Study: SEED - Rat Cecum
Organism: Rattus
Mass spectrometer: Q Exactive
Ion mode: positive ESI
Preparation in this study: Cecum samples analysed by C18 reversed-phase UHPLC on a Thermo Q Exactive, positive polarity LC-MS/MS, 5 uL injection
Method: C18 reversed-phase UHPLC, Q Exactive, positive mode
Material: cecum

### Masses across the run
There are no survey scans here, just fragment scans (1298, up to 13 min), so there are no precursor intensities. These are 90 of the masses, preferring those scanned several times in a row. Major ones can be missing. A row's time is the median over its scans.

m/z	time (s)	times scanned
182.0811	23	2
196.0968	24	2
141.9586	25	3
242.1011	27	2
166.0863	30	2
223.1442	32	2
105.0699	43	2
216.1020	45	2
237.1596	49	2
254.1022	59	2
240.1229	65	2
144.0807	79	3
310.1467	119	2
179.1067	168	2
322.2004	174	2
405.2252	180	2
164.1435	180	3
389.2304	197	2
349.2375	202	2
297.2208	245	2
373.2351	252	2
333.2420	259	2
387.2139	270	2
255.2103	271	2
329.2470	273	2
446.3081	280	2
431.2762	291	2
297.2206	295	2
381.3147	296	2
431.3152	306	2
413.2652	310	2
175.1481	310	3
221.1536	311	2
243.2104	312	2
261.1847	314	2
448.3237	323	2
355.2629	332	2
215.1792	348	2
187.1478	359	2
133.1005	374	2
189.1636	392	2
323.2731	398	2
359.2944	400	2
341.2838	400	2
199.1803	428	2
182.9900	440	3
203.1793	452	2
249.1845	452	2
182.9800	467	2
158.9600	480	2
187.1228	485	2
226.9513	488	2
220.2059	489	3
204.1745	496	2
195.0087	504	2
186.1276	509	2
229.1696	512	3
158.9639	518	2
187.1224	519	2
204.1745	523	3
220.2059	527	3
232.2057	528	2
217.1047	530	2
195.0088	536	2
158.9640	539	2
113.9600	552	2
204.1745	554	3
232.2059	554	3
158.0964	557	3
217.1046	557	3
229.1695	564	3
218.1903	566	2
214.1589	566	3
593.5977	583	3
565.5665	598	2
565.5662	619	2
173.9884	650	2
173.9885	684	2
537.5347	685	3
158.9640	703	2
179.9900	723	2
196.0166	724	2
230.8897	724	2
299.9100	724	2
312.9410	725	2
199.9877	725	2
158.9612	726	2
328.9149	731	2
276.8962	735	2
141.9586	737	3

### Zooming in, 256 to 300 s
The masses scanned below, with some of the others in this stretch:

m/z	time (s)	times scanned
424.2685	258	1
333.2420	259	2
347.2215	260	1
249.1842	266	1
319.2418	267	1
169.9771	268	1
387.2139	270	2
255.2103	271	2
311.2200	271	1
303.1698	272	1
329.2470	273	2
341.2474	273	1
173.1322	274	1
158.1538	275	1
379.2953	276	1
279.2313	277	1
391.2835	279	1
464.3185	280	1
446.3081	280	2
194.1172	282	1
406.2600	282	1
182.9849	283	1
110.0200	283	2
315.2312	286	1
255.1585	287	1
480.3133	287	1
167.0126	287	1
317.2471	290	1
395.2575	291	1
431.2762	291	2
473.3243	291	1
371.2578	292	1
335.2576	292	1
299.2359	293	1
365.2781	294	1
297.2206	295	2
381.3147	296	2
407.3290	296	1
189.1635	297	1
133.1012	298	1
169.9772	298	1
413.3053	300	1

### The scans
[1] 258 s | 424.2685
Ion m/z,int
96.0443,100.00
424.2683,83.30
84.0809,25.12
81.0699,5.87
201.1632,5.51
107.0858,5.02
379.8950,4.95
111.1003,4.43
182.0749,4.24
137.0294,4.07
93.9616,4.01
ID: Best ion formula, uncertain: C23H38NO6+.
Peaks: 81.0699 = C6H9+; 84.0809 = C5H10N+; 96.0443 = C5H6NO+; 107.0858 = C8H11+; 201.1632 = C15H21+; 424.2683 = C23H38NO6+ (precursor)

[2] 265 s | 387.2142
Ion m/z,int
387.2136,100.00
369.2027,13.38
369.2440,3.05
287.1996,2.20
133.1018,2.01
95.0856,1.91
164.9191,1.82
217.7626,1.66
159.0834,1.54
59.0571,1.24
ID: C21H32NaO5+; most likely C21H32O5 as [M+Na]+. No structure assigned.
Peaks: 95.0856 = C7H11+; 133.1018 = C10H13+; 287.1996 = C19H27O2+ (C2H5NaO3 lost); 369.2027 = C21H30NaO4+ (H2O lost); 387.2136 = C21H32NaO5+ (precursor)

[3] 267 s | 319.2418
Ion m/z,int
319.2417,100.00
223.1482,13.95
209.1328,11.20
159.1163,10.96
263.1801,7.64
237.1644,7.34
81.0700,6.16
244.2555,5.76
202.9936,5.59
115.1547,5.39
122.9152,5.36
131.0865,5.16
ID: Best ion formula, uncertain: C24H31+. This scan alone may not settle the call.
Peaks: 81.0700 = C6H9+; 131.0865 = C10H11+ (C14H20 lost); 159.1163 = C12H15+ (C12H16 lost); 209.1328 = C16H17+ (C8H14 lost); 223.1482 = C17H19+ (C7H12 lost); 237.1644 = C18H21+ (C6H10 lost); 263.1801 = C20H23+ (C4H8 lost); 319.2417 = C24H31+ (precursor)

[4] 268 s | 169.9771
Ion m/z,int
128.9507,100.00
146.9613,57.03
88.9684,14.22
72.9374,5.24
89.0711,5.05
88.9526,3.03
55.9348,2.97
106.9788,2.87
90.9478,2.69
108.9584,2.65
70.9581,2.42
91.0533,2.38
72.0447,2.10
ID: Likely inorganic or metal-containing ion.

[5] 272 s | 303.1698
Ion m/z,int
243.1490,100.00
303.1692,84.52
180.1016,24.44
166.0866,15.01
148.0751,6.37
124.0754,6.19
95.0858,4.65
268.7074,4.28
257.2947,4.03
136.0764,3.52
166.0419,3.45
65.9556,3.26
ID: Tentatively CCC1=C(C)C(=O)NC1=Cc1[nH]c(C)c(CCC(=O)O)c1C or a related isomer (C17H22N2O3, [M+H]+).
Structure candidates for C17H22N2O3 [M+H]+, most likely first: 29% CCC1=C(C)C(=O)NC1=Cc1[nH]c(C)c(CCC(=O)O)c1C; 5% CCC1=C(CC)C(=Cc2[nH]cc(CCC(=O)O)c2C)NC1=O; 4% CCC1=C(C)C(=O)NC1=Cc1cc(C)c(CCCC(=O)O)[nH]1; 62% not listed
Peaks: 95.0858 = C7H11+; 124.0754 = C7H10NO+ (C10H13NO2 lost); 148.0751 = C9H10NO+ (C8H13NO2 lost); 166.0866 = C9H12NO2+ (C8H11NO lost); 180.1016 = C10H14NO2+ (C7H9NO lost); 243.1490 = C15H19N2O+ (C2H4O2 lost); 303.1692 = C17H23N2O3+ (precursor)

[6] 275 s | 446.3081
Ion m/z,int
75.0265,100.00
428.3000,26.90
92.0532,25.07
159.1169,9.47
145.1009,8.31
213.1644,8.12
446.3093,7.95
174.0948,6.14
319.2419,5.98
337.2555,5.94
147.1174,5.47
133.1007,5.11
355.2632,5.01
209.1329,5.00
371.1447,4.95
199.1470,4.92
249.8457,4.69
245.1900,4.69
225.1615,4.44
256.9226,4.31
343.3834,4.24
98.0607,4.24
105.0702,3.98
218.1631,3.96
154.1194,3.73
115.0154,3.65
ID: Best ion formula, uncertain: C27H44NO2S+.
Structure candidates, most likely first: 17% CSCCNC(=O)CCC(C)C1CCC2C3C(O)C(O)C4CC(O)CCC4(C)C3CCC12C as [M+H-2H2O]+; 6% CSCCNC(=O)CCC(C)C1CCC2C3C(O)CC4CC(=O)CCC4(C)C3CCC12C as [M+H-H2O]+ (in silico); 77% not listed
Peaks: 75.0265 = C3H7S+; 92.0532 = C3H10NS+; 98.0607 = C5H8NO+; 133.1007 = C10H13+; 145.1009 = C11H13+; 147.1174 = C11H15+; 159.1169 = C12H15+; 174.0948 = C8H16NOS+; 209.1329 = C16H17+; 213.1644 = C16H21+; 245.1900 = C17H25O+; 319.2419 = C24H31+; 337.2555 = C21H37OS+ (C6H7NO lost); 355.2632 = C24H35O2+ (C3H9NS lost); 428.3000 = C27H42NOS+ (H2O lost); 446.3093 = C27H44NO2S+ (precursor)

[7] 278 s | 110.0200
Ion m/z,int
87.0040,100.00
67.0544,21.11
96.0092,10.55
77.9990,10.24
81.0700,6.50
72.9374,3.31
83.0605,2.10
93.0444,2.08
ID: Not annotated.

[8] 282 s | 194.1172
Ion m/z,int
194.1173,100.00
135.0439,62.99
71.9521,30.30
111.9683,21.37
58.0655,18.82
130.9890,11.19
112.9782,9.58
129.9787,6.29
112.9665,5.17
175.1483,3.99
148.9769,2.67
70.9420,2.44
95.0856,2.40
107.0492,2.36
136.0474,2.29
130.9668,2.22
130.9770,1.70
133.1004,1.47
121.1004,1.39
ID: C11H16NO2+; most likely C11H16NO2 as [M]+. No structure assigned.
Structure candidates for C11H16NO2 [M]+, most likely first: 48% (4-carboxyphenyl)methyl-trimethylazanium, C[N+](C)(C)Cc1ccc(C(=O)O)cc1; 3% (3-carboxyphenyl)methyl-trimethylazanium, C[N+](C)(C)Cc1cccc(C(=O)O)c1; 49% not listed
Peaks: 58.0655 = C3H8N+ (C8H8O2 lost); 135.0439 = C8H7O2+ (C3H9N lost); 194.1173 = C11H16NO2+ (precursor)

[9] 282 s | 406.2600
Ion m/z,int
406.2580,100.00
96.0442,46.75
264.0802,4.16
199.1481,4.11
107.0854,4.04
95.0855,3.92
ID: Best ion formula, uncertain: C23H36NO5+. This scan alone may not settle the call.
Peaks: 95.0855 = C7H11+; 96.0442 = C5H6NO+; 107.0854 = C8H11+; 199.1481 = C15H19+; 406.2580 = C23H36NO5+ (precursor)

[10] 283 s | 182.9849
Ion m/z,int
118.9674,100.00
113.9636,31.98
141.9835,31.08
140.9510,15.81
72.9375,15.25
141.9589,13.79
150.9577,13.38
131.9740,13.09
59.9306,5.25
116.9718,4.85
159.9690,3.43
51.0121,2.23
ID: Likely inorganic or metal-containing ion.

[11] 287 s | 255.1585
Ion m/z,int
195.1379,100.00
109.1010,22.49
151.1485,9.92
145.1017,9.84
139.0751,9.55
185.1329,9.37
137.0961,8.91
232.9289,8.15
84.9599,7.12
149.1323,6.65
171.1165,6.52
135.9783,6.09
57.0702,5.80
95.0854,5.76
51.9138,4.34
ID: C14H23O4+; most likely C14H22O4 as [M+H]+. No structure assigned.
Peaks: 57.0702 = C4H9+ (C10H14O4 lost); 95.0854 = C7H11+ (C7H12O4 lost); 109.1010 = C8H13+ (C6H10O4 lost); 137.0961 = C9H13O+ (C5H10O3 lost); 139.0751 = C8H11O2+ (C6H12O2 lost); 145.1017 = C11H13+; 149.1323 = C11H17+ (C3H6O4 lost); 151.1485 = C11H19+ (C3H4O4 lost); 171.1165 = C13H15+; 195.1379 = C12H19O2+ (C2H4O2 lost)

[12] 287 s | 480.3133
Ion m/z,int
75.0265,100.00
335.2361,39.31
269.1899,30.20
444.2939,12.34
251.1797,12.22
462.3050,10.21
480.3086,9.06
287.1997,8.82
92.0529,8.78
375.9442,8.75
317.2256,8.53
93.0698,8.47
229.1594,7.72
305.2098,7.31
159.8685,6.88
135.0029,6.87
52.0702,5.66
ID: [M+H]+ of C27H45NO4S; best candidate, uncertain: CSCCNC(=O)CCC(C)C1CCC2C3C(=O)CC4CC(O)CCC4(C)C3CC(O)C12C.
Structure candidates for C27H45NO4S [M+H]+, most likely first: 54% CSCCNC(=O)CCC(C)C1CCC2C3C(=O)CC4CC(O)CCC4(C)C3CC(O)C12C; 46% not listed
Peaks: 75.0265 = C3H7S+; 92.0529 = C3H10NS+; 93.0698 = C7H9+; 229.1594 = C16H21O+; 251.1797 = C19H23+; 269.1899 = C19H25O+; 287.1997 = C19H27O2+ (C8H19NO2S lost); 305.2098 = C19H29O3+ (C8H17NOS lost); 317.2256 = C24H29+; 335.2361 = C24H31O+; 444.2939 = C27H42NO2S+ (2 H2O lost); 462.3050 = C27H44NO3S+ (H2O lost); 480.3086 = C27H46NO4S+ (precursor)

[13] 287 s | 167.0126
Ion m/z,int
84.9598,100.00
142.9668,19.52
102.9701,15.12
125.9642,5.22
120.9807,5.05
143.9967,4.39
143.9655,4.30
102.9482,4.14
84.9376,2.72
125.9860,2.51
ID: Likely inorganic or metal-containing ion.

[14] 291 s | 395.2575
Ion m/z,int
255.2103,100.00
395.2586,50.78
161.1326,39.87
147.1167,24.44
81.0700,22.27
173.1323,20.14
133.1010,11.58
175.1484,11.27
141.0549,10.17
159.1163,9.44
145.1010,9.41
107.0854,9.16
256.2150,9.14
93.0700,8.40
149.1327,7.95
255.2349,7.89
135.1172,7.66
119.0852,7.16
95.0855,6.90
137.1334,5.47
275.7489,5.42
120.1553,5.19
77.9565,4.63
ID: Best ion formula, uncertain: C26H35O3+. Another ion of the same compound would help confirm this.
Peaks: 81.0700 = C6H9+; 93.0700 = C7H9+; 95.0855 = C7H11+; 107.0854 = C8H11+; 119.0852 = C9H11+; 133.1010 = C10H13+; 135.1172 = C10H15+; 137.1334 = C10H17+; 141.0549 = C7H9O3+; 145.1010 = C11H13+; 147.1167 = C11H15+; 149.1327 = C11H17+; 159.1163 = C12H15+; 161.1326 = C12H17+; 173.1323 = C13H17+; 175.1484 = C13H19+; 255.2103 = C19H27+ (C7H8O3 lost); 395.2586 = C26H35O3+ (precursor)

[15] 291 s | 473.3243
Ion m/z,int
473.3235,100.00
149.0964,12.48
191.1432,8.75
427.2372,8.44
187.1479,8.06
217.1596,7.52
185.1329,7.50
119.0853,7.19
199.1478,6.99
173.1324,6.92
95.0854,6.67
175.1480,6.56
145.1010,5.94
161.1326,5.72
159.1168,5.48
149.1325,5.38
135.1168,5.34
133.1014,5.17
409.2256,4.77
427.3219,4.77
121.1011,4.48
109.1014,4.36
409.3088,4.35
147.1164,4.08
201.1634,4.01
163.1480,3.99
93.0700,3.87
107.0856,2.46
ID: C29H45O5+; most likely C29H44O5 as [M+H]+. No structure assigned. This scan alone may not settle the call.
Peaks: 93.0700 = C7H9+; 95.0854 = C7H11+; 107.0856 = C8H11+; 109.1014 = C8H13+; 119.0853 = C9H11+; 121.1011 = C9H13+; 133.1014 = C10H13+; 135.1168 = C10H15+; 145.1010 = C11H13+; 147.1164 = C11H15+; 149.0964 = C10H13O+; 149.1325 = C11H17+; 159.1168 = C12H15+; 161.1326 = C12H17+; 163.1480 = C12H19+; 173.1324 = C13H17+; 175.1480 = C13H19+; 185.1329 = C14H17+; 187.1479 = C14H19+; 191.1432 = C13H19O+; 199.1478 = C15H19+; 201.1634 = C15H21+; 217.1596 = C15H21O+; 409.3088 = C28H41O2+ (CH2O2 + H2O lost); 427.3219 = C28H43O3+ (CH2O2 lost); 473.3235 = C29H45O5+ (precursor)

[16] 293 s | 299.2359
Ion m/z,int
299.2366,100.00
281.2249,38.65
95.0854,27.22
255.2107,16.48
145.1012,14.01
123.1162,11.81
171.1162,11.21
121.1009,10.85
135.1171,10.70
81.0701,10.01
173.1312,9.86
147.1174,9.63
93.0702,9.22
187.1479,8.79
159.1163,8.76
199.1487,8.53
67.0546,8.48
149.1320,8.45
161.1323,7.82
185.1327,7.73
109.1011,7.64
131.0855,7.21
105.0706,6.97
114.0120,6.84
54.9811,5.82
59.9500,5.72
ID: The ion is C21H31O+.
Structure candidates, most likely first: 46% 5beta-pregnan-3,20-dione, CC(=O)C1CCC2C3CCC4CC(=O)CCC4(C)C3CCC12C as [M+H-H2O]+; 11% CC(=O)C1CCC2C3C=CC4=CCCCC4(C)C3CCC12C as [M+H]+; 43% not listed
Peaks: 67.0546 = C5H7+; 81.0701 = C6H9+; 93.0702 = C7H9+; 95.0854 = C7H11+; 105.0706 = C8H9+ (C13H22O lost); 109.1011 = C8H13+ (C13H18O lost); 121.1009 = C9H13+ (C12H18O lost); 123.1162 = C9H15+ (C12H16O lost); 131.0855 = C10H11+ (C11H20O lost); 135.1171 = C10H15+ (C11H16O lost); 145.1012 = C11H13+ (C10H18O lost); 147.1174 = C11H15+ (C10H16O lost); 149.1320 = C11H17+ (C10H14O lost); 159.1163 = C12H15+ (C9H16O lost); 161.1323 = C12H17+ (C9H14O lost); 171.1162 = C13H15+ (C8H16O lost); 185.1327 = C14H17+ (C7H14O lost); 187.1479 = C14H19+ (C7H12O lost); 199.1487 = C15H19+ (C6H12O lost); 255.2107 = C19H27+ (C2H4O lost); 299.2366 = C21H31O+ (precursor)

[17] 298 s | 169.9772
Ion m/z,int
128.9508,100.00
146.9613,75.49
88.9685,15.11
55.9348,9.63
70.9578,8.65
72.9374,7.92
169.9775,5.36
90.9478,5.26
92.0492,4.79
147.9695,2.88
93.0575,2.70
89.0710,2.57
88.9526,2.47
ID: Likely inorganic or metal-containing ion.

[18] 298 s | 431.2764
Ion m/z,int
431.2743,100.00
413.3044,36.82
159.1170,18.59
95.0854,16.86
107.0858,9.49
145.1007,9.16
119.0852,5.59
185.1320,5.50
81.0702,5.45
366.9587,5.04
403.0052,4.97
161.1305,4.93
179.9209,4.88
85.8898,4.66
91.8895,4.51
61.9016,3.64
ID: C24H40NaO5+; most likely C24H40O5 as [M+Na]+. No structure assigned. This scan alone may not settle the call.
Structure candidates for C24H40O5 [M+Na]+, most likely first: 18% cholic acid, CC(CCC(=O)O)C1CCC2C3C(O)CC4CC(O)CCC4(C)C3CC(O)C12C; 4% CC(C(=O)OCCO)C1CCC2C3C(O)CC4CC(O)CCC4(C)C3CCC12C; 3% 3alpha,11beta,12beta-Trihydroxy-5beta-cholan-24-oic Acid, CC(CCC(=O)O)C1CCC2C3CCC4CC(O)CCC4(C)C3C(O)C(O)C12C; 3% 6a,12a-Dihydroxylithocholic acid, CC(CCC(=O)O)C1CCC2C3CC(O)C4CC(O)CCC4(C)C3CC(O)C12C; 3% 1,3,12-Trihydroxycholan-24-oic acid, CC(CCC(=O)O)C1CCC2C3CCC4CC(O)CC(O)C4(C)C3CC(O)C12C; 69% not listed
Peaks: 81.0702 = C6H9+; 95.0854 = C7H11+; 107.0858 = C8H11+; 119.0852 = C9H11+; 145.1007 = C11H13+; 159.1170 = C12H15+; 185.1320 = C14H17+; 431.2743 = C24H40NaO5+ (precursor)

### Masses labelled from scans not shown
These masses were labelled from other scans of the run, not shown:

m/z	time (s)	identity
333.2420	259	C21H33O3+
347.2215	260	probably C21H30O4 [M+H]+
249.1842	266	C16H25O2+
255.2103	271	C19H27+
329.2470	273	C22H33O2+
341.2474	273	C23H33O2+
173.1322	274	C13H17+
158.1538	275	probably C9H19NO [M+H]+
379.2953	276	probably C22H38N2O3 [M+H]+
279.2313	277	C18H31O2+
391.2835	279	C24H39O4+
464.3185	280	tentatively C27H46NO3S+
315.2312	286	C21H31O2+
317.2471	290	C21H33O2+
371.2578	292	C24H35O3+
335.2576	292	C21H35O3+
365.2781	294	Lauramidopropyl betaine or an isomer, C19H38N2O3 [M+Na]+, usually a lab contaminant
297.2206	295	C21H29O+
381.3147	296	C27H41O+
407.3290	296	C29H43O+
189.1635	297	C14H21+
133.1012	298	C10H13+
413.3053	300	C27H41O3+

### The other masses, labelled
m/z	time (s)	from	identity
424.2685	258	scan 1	tentatively C23H38NO6+
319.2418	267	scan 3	tentatively C24H31+
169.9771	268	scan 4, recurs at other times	probably an inorganic or metal-containing ion (perhaps background, or a peak's tail)
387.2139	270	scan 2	probably C21H32O5 [M+Na]+
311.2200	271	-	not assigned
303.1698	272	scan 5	tentatively CCC1=C(C)C(=O)NC1=Cc1[nH]c(C)c(CCC(=O)O)c1C or an isomer, C17H22N2O3 [M+H]+
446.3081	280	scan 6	tentatively C27H44NO2S+
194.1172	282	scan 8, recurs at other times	probably C11H16NO2 [M]+ (perhaps background, or a peak's tail)
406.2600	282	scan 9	tentatively C23H36NO5+
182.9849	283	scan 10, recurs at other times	probably an inorganic or metal-containing ion (perhaps background, or a peak's tail)
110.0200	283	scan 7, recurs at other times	not assigned (perhaps background, or a peak's tail)
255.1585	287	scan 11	probably C14H22O4 [M+H]+
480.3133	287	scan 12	tentatively CSCCNC(=O)CCC(C)C1CCC2C3C(=O)CC4CC(O)CCC4(C)C3CC(O)C12C, C27H45NO4S [M+H]+
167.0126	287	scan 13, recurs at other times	probably an inorganic or metal-containing ion (perhaps background, or a peak's tail)
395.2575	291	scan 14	tentatively C26H35O3+
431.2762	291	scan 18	probably C24H40O5 [M+Na]+
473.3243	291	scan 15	probably C29H44O5 [M+H]+
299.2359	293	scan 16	C21H31O+
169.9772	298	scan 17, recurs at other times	probably an inorganic or metal-containing ion (perhaps background, or a peak's tail)